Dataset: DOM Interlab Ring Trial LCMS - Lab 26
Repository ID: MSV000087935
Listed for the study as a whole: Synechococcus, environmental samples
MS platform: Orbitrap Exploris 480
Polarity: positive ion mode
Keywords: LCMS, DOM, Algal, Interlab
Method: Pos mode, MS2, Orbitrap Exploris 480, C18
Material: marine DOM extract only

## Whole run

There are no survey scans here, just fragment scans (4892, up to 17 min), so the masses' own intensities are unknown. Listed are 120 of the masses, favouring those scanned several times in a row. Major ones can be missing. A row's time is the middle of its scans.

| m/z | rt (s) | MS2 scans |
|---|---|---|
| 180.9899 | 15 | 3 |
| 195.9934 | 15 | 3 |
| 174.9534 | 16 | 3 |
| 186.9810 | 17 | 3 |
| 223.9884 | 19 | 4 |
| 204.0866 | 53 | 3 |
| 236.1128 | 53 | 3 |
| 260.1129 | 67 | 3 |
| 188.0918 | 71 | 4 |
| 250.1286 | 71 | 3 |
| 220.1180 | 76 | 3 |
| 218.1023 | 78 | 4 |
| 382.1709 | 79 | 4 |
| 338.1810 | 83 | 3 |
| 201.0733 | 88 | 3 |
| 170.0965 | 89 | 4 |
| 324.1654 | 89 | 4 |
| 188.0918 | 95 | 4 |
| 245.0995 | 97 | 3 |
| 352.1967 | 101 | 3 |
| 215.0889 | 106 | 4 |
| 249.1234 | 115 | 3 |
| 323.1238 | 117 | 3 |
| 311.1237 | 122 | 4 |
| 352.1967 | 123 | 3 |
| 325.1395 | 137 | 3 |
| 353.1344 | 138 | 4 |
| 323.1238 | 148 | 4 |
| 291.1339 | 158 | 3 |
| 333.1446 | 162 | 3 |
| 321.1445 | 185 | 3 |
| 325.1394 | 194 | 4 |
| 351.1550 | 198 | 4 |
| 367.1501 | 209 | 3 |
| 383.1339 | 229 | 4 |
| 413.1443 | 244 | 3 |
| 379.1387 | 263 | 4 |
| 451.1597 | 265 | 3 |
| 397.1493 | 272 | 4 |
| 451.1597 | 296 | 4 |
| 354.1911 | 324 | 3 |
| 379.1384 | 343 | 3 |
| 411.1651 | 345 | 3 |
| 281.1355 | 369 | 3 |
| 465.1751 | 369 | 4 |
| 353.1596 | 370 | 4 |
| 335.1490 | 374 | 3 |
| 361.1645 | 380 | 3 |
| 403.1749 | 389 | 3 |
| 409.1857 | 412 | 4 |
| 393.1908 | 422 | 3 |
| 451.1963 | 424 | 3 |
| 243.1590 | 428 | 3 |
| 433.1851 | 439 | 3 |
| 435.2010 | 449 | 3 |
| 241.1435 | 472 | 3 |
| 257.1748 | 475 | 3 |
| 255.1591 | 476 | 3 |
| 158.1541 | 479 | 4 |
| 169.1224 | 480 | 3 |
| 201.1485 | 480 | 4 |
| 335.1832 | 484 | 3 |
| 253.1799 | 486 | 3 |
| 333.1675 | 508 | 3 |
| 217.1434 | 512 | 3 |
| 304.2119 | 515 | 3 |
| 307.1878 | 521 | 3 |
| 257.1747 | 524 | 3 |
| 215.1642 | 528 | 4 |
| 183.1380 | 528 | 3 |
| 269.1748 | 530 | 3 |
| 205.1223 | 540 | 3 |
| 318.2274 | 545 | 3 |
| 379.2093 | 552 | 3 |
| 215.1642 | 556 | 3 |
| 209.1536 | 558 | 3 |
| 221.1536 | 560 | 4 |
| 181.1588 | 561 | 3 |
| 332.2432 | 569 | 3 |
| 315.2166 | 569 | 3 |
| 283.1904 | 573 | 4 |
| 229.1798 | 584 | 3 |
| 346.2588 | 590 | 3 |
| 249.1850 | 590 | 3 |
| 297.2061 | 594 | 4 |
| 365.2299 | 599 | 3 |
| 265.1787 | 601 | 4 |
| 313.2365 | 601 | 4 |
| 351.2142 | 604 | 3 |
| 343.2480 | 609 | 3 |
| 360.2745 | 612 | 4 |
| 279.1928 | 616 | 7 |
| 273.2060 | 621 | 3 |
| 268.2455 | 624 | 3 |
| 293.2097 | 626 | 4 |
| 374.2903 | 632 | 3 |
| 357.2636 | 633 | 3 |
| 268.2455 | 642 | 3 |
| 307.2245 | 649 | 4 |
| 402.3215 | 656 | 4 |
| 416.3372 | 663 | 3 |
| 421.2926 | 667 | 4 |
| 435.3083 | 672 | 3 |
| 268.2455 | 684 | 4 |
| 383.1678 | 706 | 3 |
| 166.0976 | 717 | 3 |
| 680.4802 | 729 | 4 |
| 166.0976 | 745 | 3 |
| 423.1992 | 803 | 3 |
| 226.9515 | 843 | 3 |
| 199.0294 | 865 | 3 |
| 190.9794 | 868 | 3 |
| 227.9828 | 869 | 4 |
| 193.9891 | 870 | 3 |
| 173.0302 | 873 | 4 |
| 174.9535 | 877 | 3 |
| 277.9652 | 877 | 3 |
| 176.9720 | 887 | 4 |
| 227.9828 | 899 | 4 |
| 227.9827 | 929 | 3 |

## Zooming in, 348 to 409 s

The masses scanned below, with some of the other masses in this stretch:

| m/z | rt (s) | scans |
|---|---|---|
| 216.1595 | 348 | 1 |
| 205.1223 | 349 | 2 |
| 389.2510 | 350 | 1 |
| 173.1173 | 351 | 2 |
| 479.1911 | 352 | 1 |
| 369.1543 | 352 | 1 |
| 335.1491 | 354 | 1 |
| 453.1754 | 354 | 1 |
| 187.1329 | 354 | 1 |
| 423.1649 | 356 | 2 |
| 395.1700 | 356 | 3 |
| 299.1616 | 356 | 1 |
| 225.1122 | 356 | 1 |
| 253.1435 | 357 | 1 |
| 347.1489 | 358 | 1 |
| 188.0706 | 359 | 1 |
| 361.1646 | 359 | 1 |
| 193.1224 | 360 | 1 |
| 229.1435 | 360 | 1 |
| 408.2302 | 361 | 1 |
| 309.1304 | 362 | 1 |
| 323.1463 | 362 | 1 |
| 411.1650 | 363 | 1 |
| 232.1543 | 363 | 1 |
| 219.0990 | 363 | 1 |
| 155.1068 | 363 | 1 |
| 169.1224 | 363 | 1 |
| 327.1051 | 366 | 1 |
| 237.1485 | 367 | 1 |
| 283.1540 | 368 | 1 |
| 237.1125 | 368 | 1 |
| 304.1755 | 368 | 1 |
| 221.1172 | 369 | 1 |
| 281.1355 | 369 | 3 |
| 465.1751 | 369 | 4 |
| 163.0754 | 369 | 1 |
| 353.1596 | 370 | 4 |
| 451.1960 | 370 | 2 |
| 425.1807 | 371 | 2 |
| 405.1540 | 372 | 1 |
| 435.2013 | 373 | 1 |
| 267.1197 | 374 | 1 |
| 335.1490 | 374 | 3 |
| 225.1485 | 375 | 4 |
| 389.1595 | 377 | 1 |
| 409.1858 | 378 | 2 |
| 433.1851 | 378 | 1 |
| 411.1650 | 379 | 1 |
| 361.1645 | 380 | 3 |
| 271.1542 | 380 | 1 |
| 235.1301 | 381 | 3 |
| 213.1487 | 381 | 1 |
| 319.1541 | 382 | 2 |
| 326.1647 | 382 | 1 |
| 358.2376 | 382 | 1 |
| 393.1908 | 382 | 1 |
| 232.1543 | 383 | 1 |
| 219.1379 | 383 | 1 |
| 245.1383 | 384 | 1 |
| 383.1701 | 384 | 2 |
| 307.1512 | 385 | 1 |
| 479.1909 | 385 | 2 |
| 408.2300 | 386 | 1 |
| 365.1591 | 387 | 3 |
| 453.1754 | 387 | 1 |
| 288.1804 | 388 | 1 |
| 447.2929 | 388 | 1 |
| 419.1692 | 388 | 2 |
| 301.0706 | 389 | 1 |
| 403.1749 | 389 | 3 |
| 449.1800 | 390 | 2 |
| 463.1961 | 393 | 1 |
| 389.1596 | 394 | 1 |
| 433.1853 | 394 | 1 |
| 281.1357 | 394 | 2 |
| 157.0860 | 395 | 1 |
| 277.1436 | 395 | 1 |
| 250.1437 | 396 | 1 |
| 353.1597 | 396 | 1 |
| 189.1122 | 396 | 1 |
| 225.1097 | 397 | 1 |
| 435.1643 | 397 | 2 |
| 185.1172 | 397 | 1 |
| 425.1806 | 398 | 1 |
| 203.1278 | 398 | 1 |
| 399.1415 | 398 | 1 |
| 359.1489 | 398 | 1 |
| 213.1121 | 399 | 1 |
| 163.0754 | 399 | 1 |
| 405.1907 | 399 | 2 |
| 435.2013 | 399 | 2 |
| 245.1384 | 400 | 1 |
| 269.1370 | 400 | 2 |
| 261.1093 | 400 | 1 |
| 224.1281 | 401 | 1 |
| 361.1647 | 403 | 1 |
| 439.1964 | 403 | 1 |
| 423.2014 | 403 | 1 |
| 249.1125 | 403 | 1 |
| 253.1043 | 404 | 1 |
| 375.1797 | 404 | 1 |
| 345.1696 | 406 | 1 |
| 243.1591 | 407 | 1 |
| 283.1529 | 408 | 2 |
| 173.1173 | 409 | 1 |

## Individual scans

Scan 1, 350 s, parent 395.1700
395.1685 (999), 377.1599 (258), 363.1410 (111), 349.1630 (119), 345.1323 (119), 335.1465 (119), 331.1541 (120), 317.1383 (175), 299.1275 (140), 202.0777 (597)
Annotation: C20H27O8+; most likely C20H26O8 as [M+H]+. No structure assigned.
Annotated peaks: 299.1275 = C18H19O4+ | 317.1383 = C18H21O5+ loss of C2H6O3 | 331.1541 = C19H23O5+ loss of CH2O2 + H2O | 345.1323 = C19H21O6+ | 377.1599 = C20H25O7+ loss of H2O | 395.1685 = precursor

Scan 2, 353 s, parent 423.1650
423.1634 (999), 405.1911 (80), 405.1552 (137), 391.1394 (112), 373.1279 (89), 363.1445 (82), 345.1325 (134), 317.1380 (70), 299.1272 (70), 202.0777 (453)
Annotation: C21H27O9+; most likely C21H26O9 as [M+H]+. No structure assigned.
Annotated peaks: 299.1272 = C18H19O4+ | 317.1380 = C18H21O5+ | 345.1325 = C19H21O6+ loss of C2H6O3 | 363.1445 = C19H23O7+ loss of C2H4O2 | 373.1279 = C20H21O7+ | 391.1394 = C20H23O8+ loss of CH4O | 405.1552 = C21H25O8+ loss of H2O | 423.1634 = precursor

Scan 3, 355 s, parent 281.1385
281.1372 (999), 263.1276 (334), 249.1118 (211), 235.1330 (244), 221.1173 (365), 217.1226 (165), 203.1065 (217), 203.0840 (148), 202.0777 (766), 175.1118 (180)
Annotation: The ion is C15H21O5+.
Annotated peaks: 175.1118 = C12H15O+ | 203.1065 = C13H15O2+ loss of C2H6O3 | 217.1226 = C14H17O2+ loss of CH2O2 + H2O | 221.1173 = C13H17O3+ loss of C2H4O2 | 235.1330 = C14H19O3+ loss of CH2O2 | 249.1118 = C14H17O4+ loss of CH4O | 263.1276 = C15H19O4+ loss of H2O | 281.1372 = precursor

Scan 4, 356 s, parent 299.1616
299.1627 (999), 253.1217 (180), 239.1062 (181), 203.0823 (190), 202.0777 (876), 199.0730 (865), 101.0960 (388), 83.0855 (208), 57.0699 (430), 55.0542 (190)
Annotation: The ion is C12H28O6P+.

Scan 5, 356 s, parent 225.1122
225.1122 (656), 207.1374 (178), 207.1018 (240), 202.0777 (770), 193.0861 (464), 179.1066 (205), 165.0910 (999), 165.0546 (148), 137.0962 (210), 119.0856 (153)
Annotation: C12H17O4+; most likely C12H16O4 as [M+H]+. No structure assigned.
Annotated peaks: 119.0856 = C9H11+ | 137.0962 = C9H13O+ loss of C3H4O3 | 165.0546 = C9H9O3+ loss of C3H8O | 165.0910 = C10H13O2+ loss of C2H4O2 | 179.1066 = C11H15O2+ loss of CH2O2 | 193.0861 = C11H13O3+ loss of CH4O | 207.1018 = C12H15O3+ loss of H2O | 225.1122 = precursor

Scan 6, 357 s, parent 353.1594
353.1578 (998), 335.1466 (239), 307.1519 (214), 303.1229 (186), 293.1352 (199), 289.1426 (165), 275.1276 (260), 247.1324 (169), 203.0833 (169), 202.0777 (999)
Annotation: C18H25O7+; most likely C18H24O7 as [M+H]+. No structure assigned.
Annotated peaks: 247.1324 = C15H19O3+ | 275.1276 = C16H19O4+ loss of C2H6O3 | 289.1426 = C17H21O4+ loss of CH2O2 + H2O | 303.1229 = C17H19O5+ | 353.1578 = precursor

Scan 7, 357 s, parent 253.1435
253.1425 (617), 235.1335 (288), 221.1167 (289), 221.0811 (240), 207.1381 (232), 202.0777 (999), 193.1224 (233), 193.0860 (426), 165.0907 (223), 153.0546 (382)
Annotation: The ion is C14H21O4+.
Annotated peaks: 153.0546 = C8H9O3+ | 165.0907 = C10H13O2+ loss of C4H8O2 | 193.0860 = C11H13O3+ loss of C3H8O | 193.1224 = C12H17O2+ loss of C2H4O2 | 207.1381 = C13H19O2+ loss of CH2O2 | 221.1167 = C13H17O3+ loss of CH4O | 235.1335 = C14H19O3+ loss of H2O | 253.1425 = precursor

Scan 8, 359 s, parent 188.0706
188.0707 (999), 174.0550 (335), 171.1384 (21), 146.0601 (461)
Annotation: The ion is C11H10NO2+.
Annotated peaks: 146.0601 = C9H8NO+ loss of C2H2O | 174.0550 = C10H8NO2+ loss of CH2 | 188.0707 = precursor

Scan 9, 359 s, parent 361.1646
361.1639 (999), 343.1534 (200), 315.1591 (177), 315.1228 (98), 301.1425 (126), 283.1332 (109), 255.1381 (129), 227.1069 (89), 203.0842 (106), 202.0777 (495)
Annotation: C20H25O6+; most likely C20H24O6 as [M+H]+. No structure assigned.
Annotated peaks: 227.1069 = C15H15O2+ | 255.1381 = C17H19O2+ | 283.1332 = C18H19O3+ loss of C2H6O3 | 301.1425 = C18H21O4+ loss of C2H4O2 | 315.1228 = C18H19O5+ loss of C2H6O | 315.1591 = C19H23O4+ loss of CH2O2 | 343.1534 = C20H23O5+ loss of H2O | 361.1639 = precursor

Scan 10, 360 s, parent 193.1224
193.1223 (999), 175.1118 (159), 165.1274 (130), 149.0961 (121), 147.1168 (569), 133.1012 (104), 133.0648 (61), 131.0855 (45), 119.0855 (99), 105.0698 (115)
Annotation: The ion is C12H17O2+.
Annotated peaks: 105.0698 = C8H9+ loss of C4H8O2 | 119.0855 = C9H11+ loss of C3H6O2 | 131.0855 = C10H11+ loss of C2H6O2 | 133.0648 = C9H9O+ loss of C3H8O | 133.1012 = C10H13+ loss of C2H4O2 | 147.1168 = C11H15+ loss of CH2O2 | 149.0961 = C10H13O+ loss of C2H4O | 165.1274 = C11H17O+ loss of CO | 175.1118 = C12H15O+ loss of H2O | 193.1223 = precursor

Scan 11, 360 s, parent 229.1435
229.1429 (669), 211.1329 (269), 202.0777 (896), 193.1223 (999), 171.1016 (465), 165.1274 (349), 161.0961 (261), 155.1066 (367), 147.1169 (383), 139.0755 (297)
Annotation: C12H21O4+; most likely C12H20O4 as [M+H]+. No structure assigned. This scan alone may not settle the call.
Annotated peaks: 139.0755 = C8H11O2+ loss of C4H10O2 | 147.1169 = C11H15+ | 155.1066 = C9H15O2+ loss of C3H6O2 | 161.0961 = C11H13O+ | 165.1274 = C11H17O+ loss of CH2O2 + H2O | 171.1016 = C9H15O3+ loss of C3H6O | 193.1223 = C12H17O2+ loss of 2 H2O | 211.1329 = C12H19O3+ loss of H2O | 229.1429 = precursor

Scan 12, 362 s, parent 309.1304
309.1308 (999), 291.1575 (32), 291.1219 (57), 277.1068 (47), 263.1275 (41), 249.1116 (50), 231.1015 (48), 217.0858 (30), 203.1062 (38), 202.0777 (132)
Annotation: Likely calcium adduct ion: CaC14H25N2OS+.

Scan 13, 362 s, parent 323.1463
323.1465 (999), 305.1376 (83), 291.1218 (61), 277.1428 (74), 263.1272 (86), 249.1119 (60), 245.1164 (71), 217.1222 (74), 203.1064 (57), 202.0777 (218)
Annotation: Tentative composition C15H24NaO6+. The call may need more than this one scan.
Annotated peaks: 203.1064 = C13H15O2+ | 217.1222 = C14H17O2+ | 245.1164 = C15H17O3+ | 249.1119 = C14H17O4+ | 263.1272 = C15H19O4+ | 323.1465 = precursor

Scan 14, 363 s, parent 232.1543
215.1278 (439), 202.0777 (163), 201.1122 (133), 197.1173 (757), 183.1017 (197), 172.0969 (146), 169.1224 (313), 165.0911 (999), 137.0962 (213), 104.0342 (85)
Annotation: The ion is C11H22NO4+.
Annotated peaks: 137.0962 = C9H13O+ | 165.0911 = C10H13O2+ | 169.1224 = C10H17O2+ loss of CH5NO2 | 172.0969 = C8H14NO3+ loss of C3H8O | 183.1017 = C10H15O3+ | 197.1173 = C11H17O3+ loss of H2O + NH3 | 201.1122 = C10H17O4+ loss of CH5N | 215.1278 = C11H19O4+ loss of NH3

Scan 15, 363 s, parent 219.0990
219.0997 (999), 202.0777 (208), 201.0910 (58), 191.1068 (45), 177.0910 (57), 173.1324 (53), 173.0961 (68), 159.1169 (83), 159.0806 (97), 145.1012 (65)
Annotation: The ion is C11H16NaO3+. Another ion of the same compound would help confirm this.

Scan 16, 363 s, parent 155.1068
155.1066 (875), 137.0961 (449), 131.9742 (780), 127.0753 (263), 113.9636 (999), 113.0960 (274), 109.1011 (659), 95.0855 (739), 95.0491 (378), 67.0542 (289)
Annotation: C9H15O2+; most likely C9H14O2 as [M+H]+. No structure assigned.
Annotated peaks: 67.0542 = C5H7+ loss of C4H8O2 | 95.0491 = C6H7O+ loss of C3H8O | 95.0855 = C7H11+ loss of C2H4O2 | 109.1011 = C8H13+ loss of CH2O2 | 113.0960 = C7H13O+ loss of C2H2O | 127.0753 = C7H11O2+ loss of C2H4 | 137.0961 = C9H13O+ loss of H2O | 155.1066 = precursor

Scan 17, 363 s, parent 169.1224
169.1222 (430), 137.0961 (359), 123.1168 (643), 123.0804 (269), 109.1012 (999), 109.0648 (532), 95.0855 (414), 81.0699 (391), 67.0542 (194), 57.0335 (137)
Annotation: The ion is C10H17O2+.
Annotated peaks: 57.0335 = C3H5O+ | 67.0542 = C5H7+ | 81.0699 = C6H9+ loss of C4H8O2 | 95.0855 = C7H11+ loss of C3H6O2 | 109.0648 = C7H9O+ loss of C3H8O | 109.1012 = C8H13+ loss of C2H4O2 | 123.0804 = C8H11O+ loss of C2H6O | 123.1168 = C9H15+ loss of CH2O2 | 137.0961 = C9H13O+ loss of CH4O | 169.1222 = precursor

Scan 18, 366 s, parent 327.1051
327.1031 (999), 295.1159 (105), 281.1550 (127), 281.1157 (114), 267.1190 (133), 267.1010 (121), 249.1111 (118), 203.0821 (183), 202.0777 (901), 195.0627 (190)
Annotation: Likely calcium adduct ion: CaC13H23N2O3S+.

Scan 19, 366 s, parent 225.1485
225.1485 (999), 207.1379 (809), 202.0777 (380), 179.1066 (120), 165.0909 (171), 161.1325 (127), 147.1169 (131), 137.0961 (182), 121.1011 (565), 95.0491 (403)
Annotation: The ion is C13H21O3+.
Annotated peaks: 95.0491 = C6H7O+ | 121.1011 = C9H13+ | 137.0961 = C9H13O+ loss of C4H8O2 | 147.1169 = C11H15+ loss of C2H6O3 | 161.1325 = C12H17+ loss of CH2O2 + H2O | 165.0909 = C10H13O2+ loss of C3H8O | 179.1066 = C11H15O2+ loss of C2H6O | 207.1379 = C13H19O2+ loss of H2O | 225.1485 = precursor

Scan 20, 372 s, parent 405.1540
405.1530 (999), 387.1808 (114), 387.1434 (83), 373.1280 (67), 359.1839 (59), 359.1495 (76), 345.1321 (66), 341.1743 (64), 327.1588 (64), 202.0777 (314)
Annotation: C21H25O8+; most likely C21H24O8 as [M+H]+. No structure assigned.
Annotated peaks: 327.1588 = C20H23O4+ loss of CH2O4 | 359.1495 = C20H23O6+ loss of CH2O2 | 373.1280 = C20H21O7+ loss of CH4O | 387.1434 = C21H23O7+ loss of H2O | 405.1530 = precursor

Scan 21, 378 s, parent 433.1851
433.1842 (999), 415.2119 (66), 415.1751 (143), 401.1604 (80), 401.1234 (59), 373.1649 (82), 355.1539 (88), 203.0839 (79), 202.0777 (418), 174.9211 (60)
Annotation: C23H29O8+; most likely C23H28O8 as [M+H]+. No structure assigned.
Annotated peaks: 355.1539 = C21H23O5+ loss of C2H6O3 | 373.1649 = C21H25O6+ loss of C2H4O2 | 401.1604 = C22H25O7+ loss of CH4O | 415.1751 = C23H27O7+ loss of H2O | 433.1842 = precursor

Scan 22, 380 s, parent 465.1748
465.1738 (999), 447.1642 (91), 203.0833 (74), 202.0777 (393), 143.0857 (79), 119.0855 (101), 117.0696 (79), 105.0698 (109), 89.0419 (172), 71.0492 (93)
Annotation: Tentative composition C23H29O10+. This scan alone may not settle the call.
Annotated peaks: 71.0492 = C4H7O+ | 105.0698 = C8H9+ | 117.0696 = C9H9+ | 119.0855 = C9H11+ | 143.0857 = C11H11+ | 447.1642 = C23H27O9+ loss of H2O | 465.1738 = precursor

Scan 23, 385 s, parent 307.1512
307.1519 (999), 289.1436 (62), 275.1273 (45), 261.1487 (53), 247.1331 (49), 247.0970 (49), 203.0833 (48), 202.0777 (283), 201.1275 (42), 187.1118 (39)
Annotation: Unassigned.

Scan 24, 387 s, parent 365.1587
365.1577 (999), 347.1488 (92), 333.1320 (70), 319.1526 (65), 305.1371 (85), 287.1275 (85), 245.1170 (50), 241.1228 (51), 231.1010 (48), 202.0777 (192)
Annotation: C19H25O7+; most likely C19H24O7 as [M+H]+. No structure assigned.
Annotated peaks: 231.1010 = C14H15O3+ | 241.1228 = C16H17O2+ | 245.1170 = C15H17O3+ | 287.1275 = C17H19O4+ loss of C2H6O3 | 347.1488 = C19H23O6+ loss of H2O | 365.1577 = precursor

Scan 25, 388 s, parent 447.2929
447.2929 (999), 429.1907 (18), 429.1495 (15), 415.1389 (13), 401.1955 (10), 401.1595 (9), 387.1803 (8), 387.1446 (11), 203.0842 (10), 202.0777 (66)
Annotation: The ion is C21H44NaO8+. Another ion of the same compound would help confirm this.

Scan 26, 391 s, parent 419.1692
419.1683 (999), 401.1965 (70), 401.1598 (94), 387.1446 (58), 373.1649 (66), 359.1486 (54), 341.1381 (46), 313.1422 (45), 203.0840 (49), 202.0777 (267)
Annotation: C22H27O8+; most likely C22H26O8 as [M+H]+. No structure assigned.
Annotated peaks: 341.1381 = C20H21O5+ loss of C2H6O3 | 359.1486 = C20H23O6+ loss of C2H4O2 | 373.1649 = C21H25O6+ loss of CH2O2 | 387.1446 = C21H23O7+ loss of CH4O | 401.1598 = C22H25O7+ loss of H2O | 419.1683 = precursor

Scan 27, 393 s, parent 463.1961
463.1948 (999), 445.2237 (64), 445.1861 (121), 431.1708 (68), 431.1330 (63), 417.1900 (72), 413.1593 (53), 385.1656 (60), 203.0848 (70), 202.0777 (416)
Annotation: C24H31O9+; most likely C24H30O9 as [M+H]+. No structure assigned.
Annotated peaks: 385.1656 = C22H25O6+ loss of C2H6O3 | 413.1593 = C23H25O7+ | 417.1900 = C23H29O7+ loss of CH2O2 | 431.1708 = C23H27O8+ loss of CH4O | 445.1861 = C24H29O8+ loss of H2O | 463.1948 = precursor

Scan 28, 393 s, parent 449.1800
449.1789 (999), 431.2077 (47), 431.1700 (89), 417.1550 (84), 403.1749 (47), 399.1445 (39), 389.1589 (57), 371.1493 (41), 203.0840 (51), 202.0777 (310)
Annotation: The ion is C23H29O9+.
Annotated peaks: 371.1493 = C21H23O6+ loss of C2H6O3 | 389.1589 = C21H25O7+ loss of C2H4O2 | 399.1445 = C22H23O7+ | 403.1749 = C22H27O7+ loss of CH2O2 | 417.1550 = C22H25O8+ loss of CH4O | 431.1700 = C23H27O8+ loss of H2O | 449.1789 = precursor

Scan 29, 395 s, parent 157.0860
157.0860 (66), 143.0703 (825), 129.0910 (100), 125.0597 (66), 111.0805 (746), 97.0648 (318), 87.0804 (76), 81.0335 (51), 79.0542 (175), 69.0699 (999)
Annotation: The ion is C8H13O3+. May be an in-source fragment.
Annotated peaks: 69.0699 = C5H9+ loss of C3H4O3 | 79.0542 = C6H7+ loss of C2H6O3 | 81.0335 = C5H5O+ loss of C3H8O2 | 87.0804 = C5H11O+ loss of C3H2O2 | 97.0648 = C6H9O+ loss of C2H4O2 | 111.0805 = C7H11O+ loss of CH2O2 | 125.0597 = C7H9O2+ loss of CH4O | 129.0910 = C7H13O2+ loss of CO | 143.0703 = C7H11O3+ loss of CH2 | 157.0860 = precursor

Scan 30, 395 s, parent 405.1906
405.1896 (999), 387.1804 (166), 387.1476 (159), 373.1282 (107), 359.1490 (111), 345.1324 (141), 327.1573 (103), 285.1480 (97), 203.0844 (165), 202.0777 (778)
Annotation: The ion is C22H29O7+.
Annotated peaks: 285.1480 = C18H21O3+ | 345.1324 = C19H21O6+ loss of C3H8O | 359.1490 = C20H23O6+ loss of C2H6O | 387.1804 = C22H27O6+ loss of H2O | 405.1896 = precursor

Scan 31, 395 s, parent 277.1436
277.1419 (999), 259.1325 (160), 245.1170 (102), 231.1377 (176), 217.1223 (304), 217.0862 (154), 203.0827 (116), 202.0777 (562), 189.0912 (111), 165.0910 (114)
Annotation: The ion is C16H21O4+.
Annotated peaks: 165.0910 = C10H13O2+ | 189.0912 = C12H13O2+ loss of C4H8O2 | 217.0862 = C13H13O3+ loss of C3H8O | 217.1223 = C14H17O2+ loss of C2H4O2 | 231.1377 = C15H19O2+ loss of CH2O2 | 245.1170 = C15H17O3+ loss of CH4O | 259.1325 = C16H19O3+ loss of H2O | 277.1419 = precursor

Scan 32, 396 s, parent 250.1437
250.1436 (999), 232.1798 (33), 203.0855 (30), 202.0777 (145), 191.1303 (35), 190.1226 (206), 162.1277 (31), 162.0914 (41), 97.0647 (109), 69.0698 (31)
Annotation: The ion is C14H20NO3+.
Annotated peaks: 69.0698 = C5H9+ | 97.0647 = C6H9O+ | 162.0914 = C10H12NO+ loss of C4H8O2 | 162.1277 = C11H16N+ loss of C3H4O3 | 190.1226 = C12H16NO+ loss of C2H4O2 | 191.1303 = C12H17NO+• | 250.1436 = precursor

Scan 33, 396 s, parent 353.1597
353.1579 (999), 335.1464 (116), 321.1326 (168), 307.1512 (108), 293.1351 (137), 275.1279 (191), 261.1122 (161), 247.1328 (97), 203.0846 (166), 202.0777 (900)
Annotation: C18H25O7+; most likely C18H24O7 as [M+H]+. No structure assigned.
Annotated peaks: 247.1328 = C15H19O3+ | 261.1122 = C15H17O4+ loss of C3H8O3 | 275.1279 = C16H19O4+ loss of C2H6O3 | 321.1326 = C17H21O6+ loss of CH4O | 353.1579 = precursor

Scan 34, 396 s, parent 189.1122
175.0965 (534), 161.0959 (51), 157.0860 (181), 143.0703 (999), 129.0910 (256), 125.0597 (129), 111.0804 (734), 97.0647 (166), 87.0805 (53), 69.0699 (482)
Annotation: C9H17O4+; most likely C9H16O4 as [M+H]+. No structure assigned.
Annotated peaks: 69.0699 = C5H9+ | 87.0805 = C5H11O+ | 97.0647 = C6H9O+ loss of C3H8O3 | 111.0804 = C7H11O+ loss of C2H6O3 | 125.0597 = C7H9O2+ | 129.0910 = C7H13O2+ loss of C2H4O2 | 143.0703 = C7H11O3+ loss of C2H6O | 157.0860 = C8H13O3+ loss of CH4O | 175.0965 = C8H15O4+ loss of CH2

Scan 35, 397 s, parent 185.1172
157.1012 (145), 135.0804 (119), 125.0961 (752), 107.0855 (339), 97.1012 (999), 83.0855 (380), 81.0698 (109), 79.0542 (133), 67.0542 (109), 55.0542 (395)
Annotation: The ion is C10H17O3+.
Candidates for C10H18O4 [M+H-H2O]+, with the chance of each: COC(=O)CCCCCCCC(=O)O, p=0.22 | Sebacic acid, O=C(O)CCCCCCCCC(=O)O, p=0.04 | something else, p=0.74
Annotated peaks: 55.0542 = C4H7+ | 67.0542 = C5H7+ | 79.0542 = C6H7+ | 81.0698 = C6H9+ | 83.0855 = C6H11+ | 97.1012 = C7H13+ loss of C3H4O3 | 107.0855 = C8H11+ loss of C2H6O3 | 125.0961 = C8H13O+ loss of C2H4O2 | 135.0804 = C9H11O+

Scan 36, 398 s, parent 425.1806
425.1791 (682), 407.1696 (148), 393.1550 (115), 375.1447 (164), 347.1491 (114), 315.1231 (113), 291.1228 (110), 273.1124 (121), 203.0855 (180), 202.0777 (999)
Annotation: C21H29O9+; most likely C21H28O9 as [M+H]+. No structure assigned.
Annotated peaks: 273.1124 = C16H17O4+ | 291.1228 = C16H19O5+ | 315.1231 = C18H19O5+ | 347.1491 = C19H23O6+ loss of C2H6O3 | 375.1447 = C20H23O7+ | 393.1550 = C20H25O8+ loss of CH4O | 407.1696 = C21H27O8+ loss of H2O | 425.1791 = precursor

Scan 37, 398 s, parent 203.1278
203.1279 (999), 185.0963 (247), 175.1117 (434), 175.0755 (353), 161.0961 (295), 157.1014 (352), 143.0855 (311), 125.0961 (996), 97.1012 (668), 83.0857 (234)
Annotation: C10H19O4+; most likely C10H18O4 as [M+H]+. No structure assigned.
Candidates for C10H18O4 [M+H]+, with the chance of each: COC(=O)CCCCCCCC(=O)O, p=0.09 | Sebacic acid, O=C(O)CCCCCCCCC(=O)O, p=0.09 | something else, p=0.82
Annotated peaks: 83.0857 = C6H11+ | 97.1012 = C7H13+ | 125.0961 = C8H13O+ loss of C2H6O3 | 203.1279 = precursor

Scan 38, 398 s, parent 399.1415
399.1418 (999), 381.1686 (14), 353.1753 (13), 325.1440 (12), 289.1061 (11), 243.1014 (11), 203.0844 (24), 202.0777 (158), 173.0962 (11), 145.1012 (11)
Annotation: Tentative composition C20H24NaO7+.
Annotated peaks: 145.1012 = C11H13+ | 173.0962 = C12H13O+ | 243.1014 = C15H15O3+ | 289.1061 = C16H17O5+ | 325.1440 = C20H21O4+ | 399.1418 = precursor

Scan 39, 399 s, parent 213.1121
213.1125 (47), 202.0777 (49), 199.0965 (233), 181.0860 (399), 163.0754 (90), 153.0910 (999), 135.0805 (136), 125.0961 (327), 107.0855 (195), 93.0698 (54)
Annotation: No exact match. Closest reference: Genipin, COC(=O)C1=COC(O)C2C(CO)=CCC12 ([M+H-H2O]+ 209.0808), shifted by +4.0313 (+H4). (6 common, 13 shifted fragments) That gives C11H17O4+. The formula is firmer than the structure.
Annotated peaks: 93.0698 = C7H9+ | 107.0855 = C8H11+ | 125.0961 = C8H13O+ loss of C3H4O3 | 135.0805 = C9H11O+ loss of C2H6O3 | 153.0910 = C9H13O2+ loss of C2H4O2 | 163.0754 = C10H11O2+ | 181.0860 = C10H13O3+ loss of CH4O | 199.0965 = C10H15O4+ loss of CH2 | 213.1125 = precursor

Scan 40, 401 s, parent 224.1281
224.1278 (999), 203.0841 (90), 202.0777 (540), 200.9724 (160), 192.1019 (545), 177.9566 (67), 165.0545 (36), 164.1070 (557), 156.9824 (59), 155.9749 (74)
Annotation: The ion is C12H18NO3+. Another ion of the same compound would help confirm this.
Annotated peaks: 164.1070 = C10H14NO+ loss of C2H4O2 | 165.0545 = C9H9O3+ loss of C3H9N | 192.1019 = C11H14NO2+ loss of CH4O | 224.1278 = precursor

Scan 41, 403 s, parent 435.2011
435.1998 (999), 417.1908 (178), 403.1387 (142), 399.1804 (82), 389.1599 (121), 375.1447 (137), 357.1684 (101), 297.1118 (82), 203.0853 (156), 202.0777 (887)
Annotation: The ion is C23H31O8+.
Annotated peaks: 375.1447 = C20H23O7+ loss of C3H8O | 389.1599 = C21H25O7+ loss of C2H6O | 399.1804 = C23H27O6+ loss of 2 H2O | 417.1908 = C23H29O7+ loss of H2O | 435.1998 = precursor

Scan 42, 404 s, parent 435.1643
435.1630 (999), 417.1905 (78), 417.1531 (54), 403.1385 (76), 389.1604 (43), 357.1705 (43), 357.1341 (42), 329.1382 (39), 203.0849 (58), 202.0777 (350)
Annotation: Tentative composition C22H27O9+.
Annotated peaks: 329.1382 = C19H21O5+ | 357.1341 = C20H21O6+ loss of C2H6O3 | 357.1705 = C21H25O5+ loss of CH2O4 | 389.1604 = C21H25O7+ loss of CH2O2 | 403.1385 = C21H23O8+ loss of CH4O | 435.1630 = precursor

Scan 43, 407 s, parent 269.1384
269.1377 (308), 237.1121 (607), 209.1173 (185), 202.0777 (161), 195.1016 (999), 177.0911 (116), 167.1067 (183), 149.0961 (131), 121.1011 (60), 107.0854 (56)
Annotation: C14H21O5+; most likely C14H20O5 as [M+H]+. No structure assigned.
Annotated peaks: 107.0854 = C8H11+ | 121.1011 = C9H13+ | 149.0961 = C10H13O+ | 167.1067 = C10H15O2+ | 177.0911 = C11H13O2+ loss of C3H8O3 | 195.1016 = C11H15O3+ loss of C3H6O2 | 209.1173 = C12H17O3+ loss of C2H4O2 | 237.1121 = C13H17O4+ loss of CH4O | 269.1377 = precursor

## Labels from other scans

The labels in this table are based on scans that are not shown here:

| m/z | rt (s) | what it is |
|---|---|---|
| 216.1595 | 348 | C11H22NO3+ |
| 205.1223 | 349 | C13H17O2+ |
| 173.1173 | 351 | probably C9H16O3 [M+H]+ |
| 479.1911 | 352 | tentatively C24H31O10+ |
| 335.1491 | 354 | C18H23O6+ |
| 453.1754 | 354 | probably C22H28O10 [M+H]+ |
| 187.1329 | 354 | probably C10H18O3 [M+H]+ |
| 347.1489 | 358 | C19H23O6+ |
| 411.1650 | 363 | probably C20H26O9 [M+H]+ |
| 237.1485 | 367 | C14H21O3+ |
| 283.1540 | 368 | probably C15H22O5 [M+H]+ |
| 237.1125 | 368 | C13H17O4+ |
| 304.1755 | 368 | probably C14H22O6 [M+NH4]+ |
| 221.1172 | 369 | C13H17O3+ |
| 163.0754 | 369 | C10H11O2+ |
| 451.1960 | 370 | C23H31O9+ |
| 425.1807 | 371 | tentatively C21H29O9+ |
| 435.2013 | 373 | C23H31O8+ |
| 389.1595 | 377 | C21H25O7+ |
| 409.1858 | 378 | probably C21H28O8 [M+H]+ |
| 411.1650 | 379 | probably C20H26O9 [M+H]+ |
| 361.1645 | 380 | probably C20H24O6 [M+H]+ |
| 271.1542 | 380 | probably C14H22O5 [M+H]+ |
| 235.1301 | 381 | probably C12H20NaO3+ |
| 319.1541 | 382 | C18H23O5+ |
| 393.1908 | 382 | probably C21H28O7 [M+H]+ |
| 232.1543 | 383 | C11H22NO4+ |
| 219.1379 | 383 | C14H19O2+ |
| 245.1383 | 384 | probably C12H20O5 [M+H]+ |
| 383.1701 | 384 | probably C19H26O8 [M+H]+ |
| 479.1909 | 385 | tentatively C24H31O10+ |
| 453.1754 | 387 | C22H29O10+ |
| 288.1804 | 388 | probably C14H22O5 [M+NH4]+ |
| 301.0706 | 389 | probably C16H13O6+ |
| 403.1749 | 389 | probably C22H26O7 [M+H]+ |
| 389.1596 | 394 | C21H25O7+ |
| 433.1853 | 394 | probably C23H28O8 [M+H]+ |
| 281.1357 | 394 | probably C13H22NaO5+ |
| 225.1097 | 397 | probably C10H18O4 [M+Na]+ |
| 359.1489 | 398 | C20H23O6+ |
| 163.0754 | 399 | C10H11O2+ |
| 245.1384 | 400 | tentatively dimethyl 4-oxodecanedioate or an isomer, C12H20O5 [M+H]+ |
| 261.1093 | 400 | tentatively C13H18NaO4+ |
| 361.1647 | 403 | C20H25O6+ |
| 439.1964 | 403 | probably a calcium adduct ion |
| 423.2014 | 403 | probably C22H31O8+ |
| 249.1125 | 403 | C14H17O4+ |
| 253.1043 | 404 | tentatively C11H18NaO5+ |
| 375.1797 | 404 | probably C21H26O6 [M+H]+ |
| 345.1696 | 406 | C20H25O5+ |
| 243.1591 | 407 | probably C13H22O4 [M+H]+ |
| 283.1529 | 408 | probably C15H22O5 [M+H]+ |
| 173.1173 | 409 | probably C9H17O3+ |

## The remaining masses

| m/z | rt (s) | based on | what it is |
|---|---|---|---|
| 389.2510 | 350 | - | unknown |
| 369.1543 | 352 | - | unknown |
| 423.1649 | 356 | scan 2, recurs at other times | probably C21H26O9 [M+H]+ (perhaps background, or a peak's tail) |
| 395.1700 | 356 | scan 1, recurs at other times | probably C20H26O8 [M+H]+ (perhaps background, or a peak's tail) |
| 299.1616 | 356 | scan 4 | probably C12H28O6P+ |
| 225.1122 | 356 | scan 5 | probably C12H16O4 [M+H]+ |
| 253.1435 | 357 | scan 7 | C14H21O4+ |
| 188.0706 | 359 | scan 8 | C11H10NO2+ |
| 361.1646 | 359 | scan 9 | probably C20H24O6 [M+H]+ |
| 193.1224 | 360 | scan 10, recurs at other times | C12H17O2+ (perhaps background, or a peak's tail) |
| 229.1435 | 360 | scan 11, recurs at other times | probably C12H20O4 [M+H]+ (perhaps background, or a peak's tail) |
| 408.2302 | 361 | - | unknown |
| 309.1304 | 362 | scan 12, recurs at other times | probably a calcium adduct ion (perhaps background, or a peak's tail) |
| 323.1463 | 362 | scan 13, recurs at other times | tentatively C15H24NaO6+ (perhaps background, or a peak's tail) |
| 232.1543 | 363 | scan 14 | C11H22NO4+ |
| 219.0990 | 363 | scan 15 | probably C11H16NaO3+ |
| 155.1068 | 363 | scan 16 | probably C9H14O2 [M+H]+ |
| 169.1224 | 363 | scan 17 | C10H17O2+ |
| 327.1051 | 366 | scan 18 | probably a calcium adduct ion |
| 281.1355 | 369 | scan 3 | C15H21O5+ |
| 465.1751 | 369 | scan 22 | tentatively C23H29O10+ |
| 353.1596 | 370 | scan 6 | probably C18H24O7 [M+H]+ |
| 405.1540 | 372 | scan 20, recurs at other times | probably C21H24O8 [M+H]+ (perhaps background, or a peak's tail) |
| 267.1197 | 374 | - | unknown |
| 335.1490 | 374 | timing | probably [M+H-H2O]+ of the molecule that gives 353.1596 (C18H24O7) |
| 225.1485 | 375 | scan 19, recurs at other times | C13H21O3+ (perhaps background, or a peak's tail) |
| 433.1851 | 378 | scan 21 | probably C23H28O8 [M+H]+ |
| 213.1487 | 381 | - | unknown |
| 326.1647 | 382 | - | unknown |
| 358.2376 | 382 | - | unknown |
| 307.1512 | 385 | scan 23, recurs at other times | unknown (perhaps background, or a peak's tail) |
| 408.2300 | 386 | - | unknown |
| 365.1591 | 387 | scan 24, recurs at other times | probably C19H24O7 [M+H]+ (perhaps background, or a peak's tail) |
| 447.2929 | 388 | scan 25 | probably C21H44NaO8+ |
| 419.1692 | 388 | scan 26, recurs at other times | probably C22H26O8 [M+H]+ (perhaps background, or a peak's tail) |
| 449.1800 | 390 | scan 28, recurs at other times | C23H29O9+ (perhaps background, or a peak's tail) |
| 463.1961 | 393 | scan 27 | probably C24H30O9 [M+H]+ |
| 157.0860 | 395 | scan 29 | C8H13O3+ |
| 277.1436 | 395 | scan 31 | C16H21O4+ |
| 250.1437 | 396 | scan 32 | C14H20NO3+ |
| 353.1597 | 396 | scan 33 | probably C18H24O7 [M+H]+ |
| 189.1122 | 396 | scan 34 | probably C9H16O4 [M+H]+ |
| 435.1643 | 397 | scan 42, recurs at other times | tentatively C22H27O9+ (perhaps background, or a peak's tail) |
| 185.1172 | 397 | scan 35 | C10H17O3+ |
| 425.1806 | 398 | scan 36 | probably C21H28O9 [M+H]+ |
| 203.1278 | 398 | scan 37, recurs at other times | probably C10H18O4 [M+H]+ (perhaps background, or a peak's tail) |
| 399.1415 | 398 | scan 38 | tentatively C20H24NaO7+ |
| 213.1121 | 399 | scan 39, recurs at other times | C11H17O4+ (perhaps background, or a peak's tail) |
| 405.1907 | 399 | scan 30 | C22H29O7+ |
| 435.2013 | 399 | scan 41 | C23H31O8+ |
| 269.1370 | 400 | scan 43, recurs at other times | probably C14H20O5 [M+H]+ (perhaps background, or a peak's tail) |
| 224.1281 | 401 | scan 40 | probably C12H18NO3+ |

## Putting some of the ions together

- At 370 s, 2 masses probably come from one molecule, C18H24O7: 353.1596 [M+H]+ and 335.1490 [M+H-H2O]+.